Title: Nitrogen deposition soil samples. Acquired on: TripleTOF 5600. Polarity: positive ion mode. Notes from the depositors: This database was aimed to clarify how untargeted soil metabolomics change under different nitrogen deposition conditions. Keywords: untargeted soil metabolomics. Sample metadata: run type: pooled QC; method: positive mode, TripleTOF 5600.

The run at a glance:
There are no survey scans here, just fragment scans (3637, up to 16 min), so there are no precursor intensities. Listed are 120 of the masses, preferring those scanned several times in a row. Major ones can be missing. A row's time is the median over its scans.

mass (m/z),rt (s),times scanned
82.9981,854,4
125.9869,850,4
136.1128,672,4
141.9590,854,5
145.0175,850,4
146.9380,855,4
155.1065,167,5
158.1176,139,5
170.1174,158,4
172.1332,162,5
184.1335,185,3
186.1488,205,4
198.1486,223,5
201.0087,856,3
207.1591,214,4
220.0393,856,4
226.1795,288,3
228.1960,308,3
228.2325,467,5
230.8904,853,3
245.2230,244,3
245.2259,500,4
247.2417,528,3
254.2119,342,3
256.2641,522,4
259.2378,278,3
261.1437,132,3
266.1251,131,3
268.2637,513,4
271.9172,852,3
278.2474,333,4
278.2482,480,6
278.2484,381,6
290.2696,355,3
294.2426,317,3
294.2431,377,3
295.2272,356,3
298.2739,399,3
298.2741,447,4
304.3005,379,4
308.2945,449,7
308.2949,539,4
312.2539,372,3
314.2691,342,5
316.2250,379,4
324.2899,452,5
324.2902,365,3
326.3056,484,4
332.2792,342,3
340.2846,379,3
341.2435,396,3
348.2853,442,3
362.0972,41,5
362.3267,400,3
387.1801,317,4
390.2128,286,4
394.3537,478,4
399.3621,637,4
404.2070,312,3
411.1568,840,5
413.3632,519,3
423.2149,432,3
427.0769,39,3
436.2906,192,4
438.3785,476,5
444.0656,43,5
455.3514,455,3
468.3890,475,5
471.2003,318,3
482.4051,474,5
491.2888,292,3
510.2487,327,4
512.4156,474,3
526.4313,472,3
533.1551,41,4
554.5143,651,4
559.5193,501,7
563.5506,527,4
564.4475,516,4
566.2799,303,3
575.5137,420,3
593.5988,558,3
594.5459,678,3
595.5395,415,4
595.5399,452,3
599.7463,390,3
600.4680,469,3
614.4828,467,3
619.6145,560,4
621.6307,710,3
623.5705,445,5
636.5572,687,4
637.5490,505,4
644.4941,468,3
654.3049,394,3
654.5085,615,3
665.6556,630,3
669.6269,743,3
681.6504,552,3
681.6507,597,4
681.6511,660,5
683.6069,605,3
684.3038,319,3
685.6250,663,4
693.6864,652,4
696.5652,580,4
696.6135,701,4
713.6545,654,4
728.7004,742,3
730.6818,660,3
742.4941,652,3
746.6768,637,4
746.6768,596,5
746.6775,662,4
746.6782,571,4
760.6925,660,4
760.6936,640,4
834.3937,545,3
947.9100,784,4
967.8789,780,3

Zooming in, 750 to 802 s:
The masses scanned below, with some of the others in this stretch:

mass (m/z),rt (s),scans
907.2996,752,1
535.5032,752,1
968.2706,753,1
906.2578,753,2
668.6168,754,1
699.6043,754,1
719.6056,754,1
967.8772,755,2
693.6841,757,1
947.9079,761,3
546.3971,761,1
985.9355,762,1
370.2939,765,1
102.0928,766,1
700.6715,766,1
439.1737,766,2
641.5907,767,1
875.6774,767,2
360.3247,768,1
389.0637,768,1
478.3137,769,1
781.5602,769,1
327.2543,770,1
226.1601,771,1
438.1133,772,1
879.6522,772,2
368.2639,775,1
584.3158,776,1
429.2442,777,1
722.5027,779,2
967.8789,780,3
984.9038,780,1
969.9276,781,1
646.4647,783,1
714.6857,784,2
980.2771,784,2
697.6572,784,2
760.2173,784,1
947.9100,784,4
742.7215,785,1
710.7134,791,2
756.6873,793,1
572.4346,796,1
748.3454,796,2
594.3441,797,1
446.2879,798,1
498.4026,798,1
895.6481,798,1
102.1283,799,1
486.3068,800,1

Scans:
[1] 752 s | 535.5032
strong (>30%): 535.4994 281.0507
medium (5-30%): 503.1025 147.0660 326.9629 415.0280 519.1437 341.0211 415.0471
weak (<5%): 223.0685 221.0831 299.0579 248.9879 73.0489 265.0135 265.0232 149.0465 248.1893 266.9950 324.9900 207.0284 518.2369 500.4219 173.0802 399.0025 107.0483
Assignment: Likely siloxane background ion. (p = 0.95)

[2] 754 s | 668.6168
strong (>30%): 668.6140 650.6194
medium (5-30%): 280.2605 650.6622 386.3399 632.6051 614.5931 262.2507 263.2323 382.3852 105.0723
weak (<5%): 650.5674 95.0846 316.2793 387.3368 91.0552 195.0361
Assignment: Tentative composition C41H82NO5+. A better scan would help confirm this. Some main peaks are unassigned, so the spectrum may be mixed.

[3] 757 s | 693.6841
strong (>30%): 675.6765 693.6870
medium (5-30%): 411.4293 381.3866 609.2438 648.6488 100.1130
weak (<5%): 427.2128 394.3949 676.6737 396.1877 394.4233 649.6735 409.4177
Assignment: Level 4: C44H88N2O3 | [M+H]+.
Peak formulas, by exact mass:
m/z 100.1130 C6H14N+
m/z 381.3866 C24H49N2O+
m/z 411.4293 C26H55N2O+
m/z 675.6765 C44H87N2O2+
m/z 693.6870 C44H89N2O3+ precursor

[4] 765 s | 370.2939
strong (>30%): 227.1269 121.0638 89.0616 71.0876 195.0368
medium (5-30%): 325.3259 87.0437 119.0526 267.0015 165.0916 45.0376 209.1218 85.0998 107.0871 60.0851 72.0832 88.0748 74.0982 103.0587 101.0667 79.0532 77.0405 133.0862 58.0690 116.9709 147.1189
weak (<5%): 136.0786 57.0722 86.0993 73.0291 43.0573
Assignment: Fragments with one fitting formula: 88.0748 C4H10NO+, 87.0437 C4H7O2+.

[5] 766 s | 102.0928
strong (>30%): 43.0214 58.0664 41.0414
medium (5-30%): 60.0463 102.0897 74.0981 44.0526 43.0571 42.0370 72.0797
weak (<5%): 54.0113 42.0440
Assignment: The ion is C5H12NO+. Some main peaks are unassigned, so the spectrum may be mixed.

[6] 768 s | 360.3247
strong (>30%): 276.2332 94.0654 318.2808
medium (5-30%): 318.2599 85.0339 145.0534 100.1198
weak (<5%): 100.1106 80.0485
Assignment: C24H42NO+; most likely C24H41NO as [M+H]+. No structure assigned. (p = 0.98). Class: Benzene and substituted derivatives.
Candidates for C24H41NO [M+H]+, with the chance of each:
CCCCCCCCCCCC(=O)Nc1c(C(C)C)cccc1C(C)C (in silico) (17%)
none of these (83%)
Peak formulas, by exact mass:
m/z 94.0654 C6H8N+
m/z 276.2332 C18H30NO+
m/z 318.2808 C21H36NO+

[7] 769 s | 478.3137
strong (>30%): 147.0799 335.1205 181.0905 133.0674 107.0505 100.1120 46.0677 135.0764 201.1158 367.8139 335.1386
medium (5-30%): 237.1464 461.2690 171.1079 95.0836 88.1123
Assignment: Fragments with one fitting formula: 107.0505 C7H7O+, 100.1120 C6H14N+, 88.1123 C5H14N+.

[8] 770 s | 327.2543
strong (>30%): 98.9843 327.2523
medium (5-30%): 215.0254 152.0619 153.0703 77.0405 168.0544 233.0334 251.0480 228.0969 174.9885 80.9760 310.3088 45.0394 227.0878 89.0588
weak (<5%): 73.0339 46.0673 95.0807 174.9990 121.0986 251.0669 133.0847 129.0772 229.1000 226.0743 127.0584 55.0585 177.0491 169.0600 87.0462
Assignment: Tentative composition C19H35O4+. This spectrum alone may not be enough to confirm it.

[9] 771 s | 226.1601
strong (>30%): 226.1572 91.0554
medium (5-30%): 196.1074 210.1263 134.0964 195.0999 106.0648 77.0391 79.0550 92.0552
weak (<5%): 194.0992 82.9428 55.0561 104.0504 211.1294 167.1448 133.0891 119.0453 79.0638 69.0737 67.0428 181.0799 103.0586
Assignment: Fragments with one fitting formula: 134.0964 C9H12N+, 106.0648 C7H8N+, 104.0504 C7H6N+, 91.0554 C7H7+, 79.0550 C6H7+, 77.0391 C6H5+.

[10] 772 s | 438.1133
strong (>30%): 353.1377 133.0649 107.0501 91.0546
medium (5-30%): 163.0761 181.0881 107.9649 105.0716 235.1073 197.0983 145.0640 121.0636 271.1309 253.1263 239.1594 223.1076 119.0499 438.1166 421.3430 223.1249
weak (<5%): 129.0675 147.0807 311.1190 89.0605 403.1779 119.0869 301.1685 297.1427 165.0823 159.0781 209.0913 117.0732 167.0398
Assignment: Fragments with one fitting formula: 107.0501 C7H7O+, 91.0546 C7H7+.

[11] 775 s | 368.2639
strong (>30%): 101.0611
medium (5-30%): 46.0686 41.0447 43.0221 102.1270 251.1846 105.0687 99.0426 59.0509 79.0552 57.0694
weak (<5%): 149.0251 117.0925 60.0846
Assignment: Fragments with one fitting formula: 102.1270 C6H16N+, 79.0552 C6H7+, 57.0694 C4H9+.

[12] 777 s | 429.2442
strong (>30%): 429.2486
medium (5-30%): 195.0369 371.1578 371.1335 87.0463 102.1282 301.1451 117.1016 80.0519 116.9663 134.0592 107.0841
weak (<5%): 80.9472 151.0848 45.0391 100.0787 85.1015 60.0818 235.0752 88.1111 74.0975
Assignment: Fragments with one fitting formula: 117.1016 C5H13N2O+, 102.1282 C6H16N+, 88.1111 C5H14N+, 85.1015 C6H13+, 74.0975 C4H12N+, 60.0818 C3H10N+.

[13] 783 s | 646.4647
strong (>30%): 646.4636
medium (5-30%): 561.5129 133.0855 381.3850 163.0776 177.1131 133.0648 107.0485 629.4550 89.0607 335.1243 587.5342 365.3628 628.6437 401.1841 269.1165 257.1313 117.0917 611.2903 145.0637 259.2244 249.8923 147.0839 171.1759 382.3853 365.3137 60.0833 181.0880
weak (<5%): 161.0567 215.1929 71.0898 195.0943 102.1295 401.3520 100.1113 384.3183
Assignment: Fragments with one fitting formula: 171.1759 C11H23O+, 100.1113 C6H14N+, 89.0607 C4H9O2+.

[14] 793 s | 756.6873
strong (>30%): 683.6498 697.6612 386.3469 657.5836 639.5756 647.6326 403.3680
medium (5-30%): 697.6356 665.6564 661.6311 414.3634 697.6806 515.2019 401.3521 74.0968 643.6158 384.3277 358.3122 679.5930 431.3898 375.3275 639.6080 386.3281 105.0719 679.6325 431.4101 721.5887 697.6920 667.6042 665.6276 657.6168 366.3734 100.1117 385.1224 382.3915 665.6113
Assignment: Losses from the precursor: C3H9NO2 to 665.6276. Fragments with one fitting formula: 100.1117 C6H14N+, 74.0968 C4H12N+.

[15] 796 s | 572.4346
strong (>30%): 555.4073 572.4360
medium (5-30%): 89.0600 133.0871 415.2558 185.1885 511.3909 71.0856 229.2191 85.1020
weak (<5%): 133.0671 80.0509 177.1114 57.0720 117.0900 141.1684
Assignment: C28H62NO10+; most likely C28H58O10 as [M+NH4]+. No structure assigned. (p = 0.94). Class: Organooxygen compounds.
Candidates for C28H58O10 [M+NH4]+, with the chance of each:
CCCCCCCCCCOCCOCCOCCOCCOCCOCCOCCOCCOCCO (52%)
CC(C)CCCCCCCOCCOCCOCCOCCOCCOCCOCCOCCOCCO (6%)
none of these (42%)
Peak formulas, by exact mass:
m/z 71.0856 C5H11+
m/z 85.1020 C6H13+
m/z 89.0600 C4H9O2+
m/z 133.0871 C6H13O3+
m/z 415.2558 C18H39O10+
m/z 555.4073 C28H59O10+
m/z 572.4360 C28H62NO10+ precursor

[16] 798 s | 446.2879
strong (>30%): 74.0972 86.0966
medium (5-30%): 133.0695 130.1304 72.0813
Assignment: Fragments with one fitting formula: 86.0966 C5H12N+, 74.0972 C4H12N+, 72.0813 C4H10N+.

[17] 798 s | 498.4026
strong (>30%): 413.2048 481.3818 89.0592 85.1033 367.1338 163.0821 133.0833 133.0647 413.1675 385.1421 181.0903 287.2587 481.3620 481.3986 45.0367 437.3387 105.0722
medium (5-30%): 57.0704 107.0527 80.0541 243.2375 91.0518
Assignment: Fragments with one fitting formula: 89.0592 C4H9O2+, 57.0704 C4H9+.

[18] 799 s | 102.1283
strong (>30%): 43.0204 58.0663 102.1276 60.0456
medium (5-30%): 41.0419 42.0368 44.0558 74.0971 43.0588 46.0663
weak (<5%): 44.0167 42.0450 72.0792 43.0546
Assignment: C6H16N+; most likely C6H15N as [M+H]+. No structure assigned. Some main peaks are unassigned, so the spectrum may be mixed.

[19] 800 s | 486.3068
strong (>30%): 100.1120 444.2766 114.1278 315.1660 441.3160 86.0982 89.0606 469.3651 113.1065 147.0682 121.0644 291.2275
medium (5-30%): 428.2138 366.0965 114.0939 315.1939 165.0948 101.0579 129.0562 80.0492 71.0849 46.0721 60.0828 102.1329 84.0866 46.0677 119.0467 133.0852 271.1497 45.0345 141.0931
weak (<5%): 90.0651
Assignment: Fragments with one fitting formula: 114.1278 C7H16N+, 113.1065 C6H13N2+, 100.1120 C6H14N+, 89.0606 C4H9O2+, 80.0492 C5H6N+, 71.0849 C5H11+, 45.0345 C2H5O+.

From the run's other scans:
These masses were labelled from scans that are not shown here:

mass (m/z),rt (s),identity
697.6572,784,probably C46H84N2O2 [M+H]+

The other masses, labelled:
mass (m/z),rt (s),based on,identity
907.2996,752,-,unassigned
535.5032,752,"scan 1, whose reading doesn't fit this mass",unassigned
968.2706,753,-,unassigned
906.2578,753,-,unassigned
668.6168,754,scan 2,tentatively C41H82NO5+ (the spectrum may be mixed)
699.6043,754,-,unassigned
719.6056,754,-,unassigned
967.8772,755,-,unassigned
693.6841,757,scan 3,probably C44H88N2O3 [M+H]+
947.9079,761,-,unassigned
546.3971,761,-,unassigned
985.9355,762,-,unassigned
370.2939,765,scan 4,unassigned
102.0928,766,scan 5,probably C5H12NO+ (the spectrum may be mixed)
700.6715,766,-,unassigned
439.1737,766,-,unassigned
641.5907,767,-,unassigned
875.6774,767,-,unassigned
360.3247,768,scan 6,probably C24H41NO [M+H]+
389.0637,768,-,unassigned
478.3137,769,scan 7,unassigned
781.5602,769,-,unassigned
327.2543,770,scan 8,tentatively C19H35O4+
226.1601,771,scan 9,unassigned
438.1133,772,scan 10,unassigned
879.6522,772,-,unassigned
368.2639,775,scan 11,unassigned
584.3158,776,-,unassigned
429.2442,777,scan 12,unassigned
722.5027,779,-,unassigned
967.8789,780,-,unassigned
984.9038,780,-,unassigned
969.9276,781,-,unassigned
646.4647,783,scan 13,unassigned
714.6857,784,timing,probably [M+NH4]+ of the molecule that gives 697.6572 (C46H84N2O2)
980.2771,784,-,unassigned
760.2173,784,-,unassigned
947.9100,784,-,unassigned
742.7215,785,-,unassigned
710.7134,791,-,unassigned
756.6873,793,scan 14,unassigned
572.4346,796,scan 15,probably C28H58O10 [M+NH4]+
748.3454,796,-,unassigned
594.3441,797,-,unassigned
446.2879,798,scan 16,unassigned
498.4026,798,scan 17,unassigned
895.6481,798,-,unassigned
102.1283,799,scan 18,probably C6H15N [M+H]+ (the spectrum may be mixed)
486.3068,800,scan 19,unassigned

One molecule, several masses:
- At 784 s, 2 masses probably come from one molecule, C46H84N2O2: 697.6572 [M+H]+ and 714.6857 [M+NH4]+.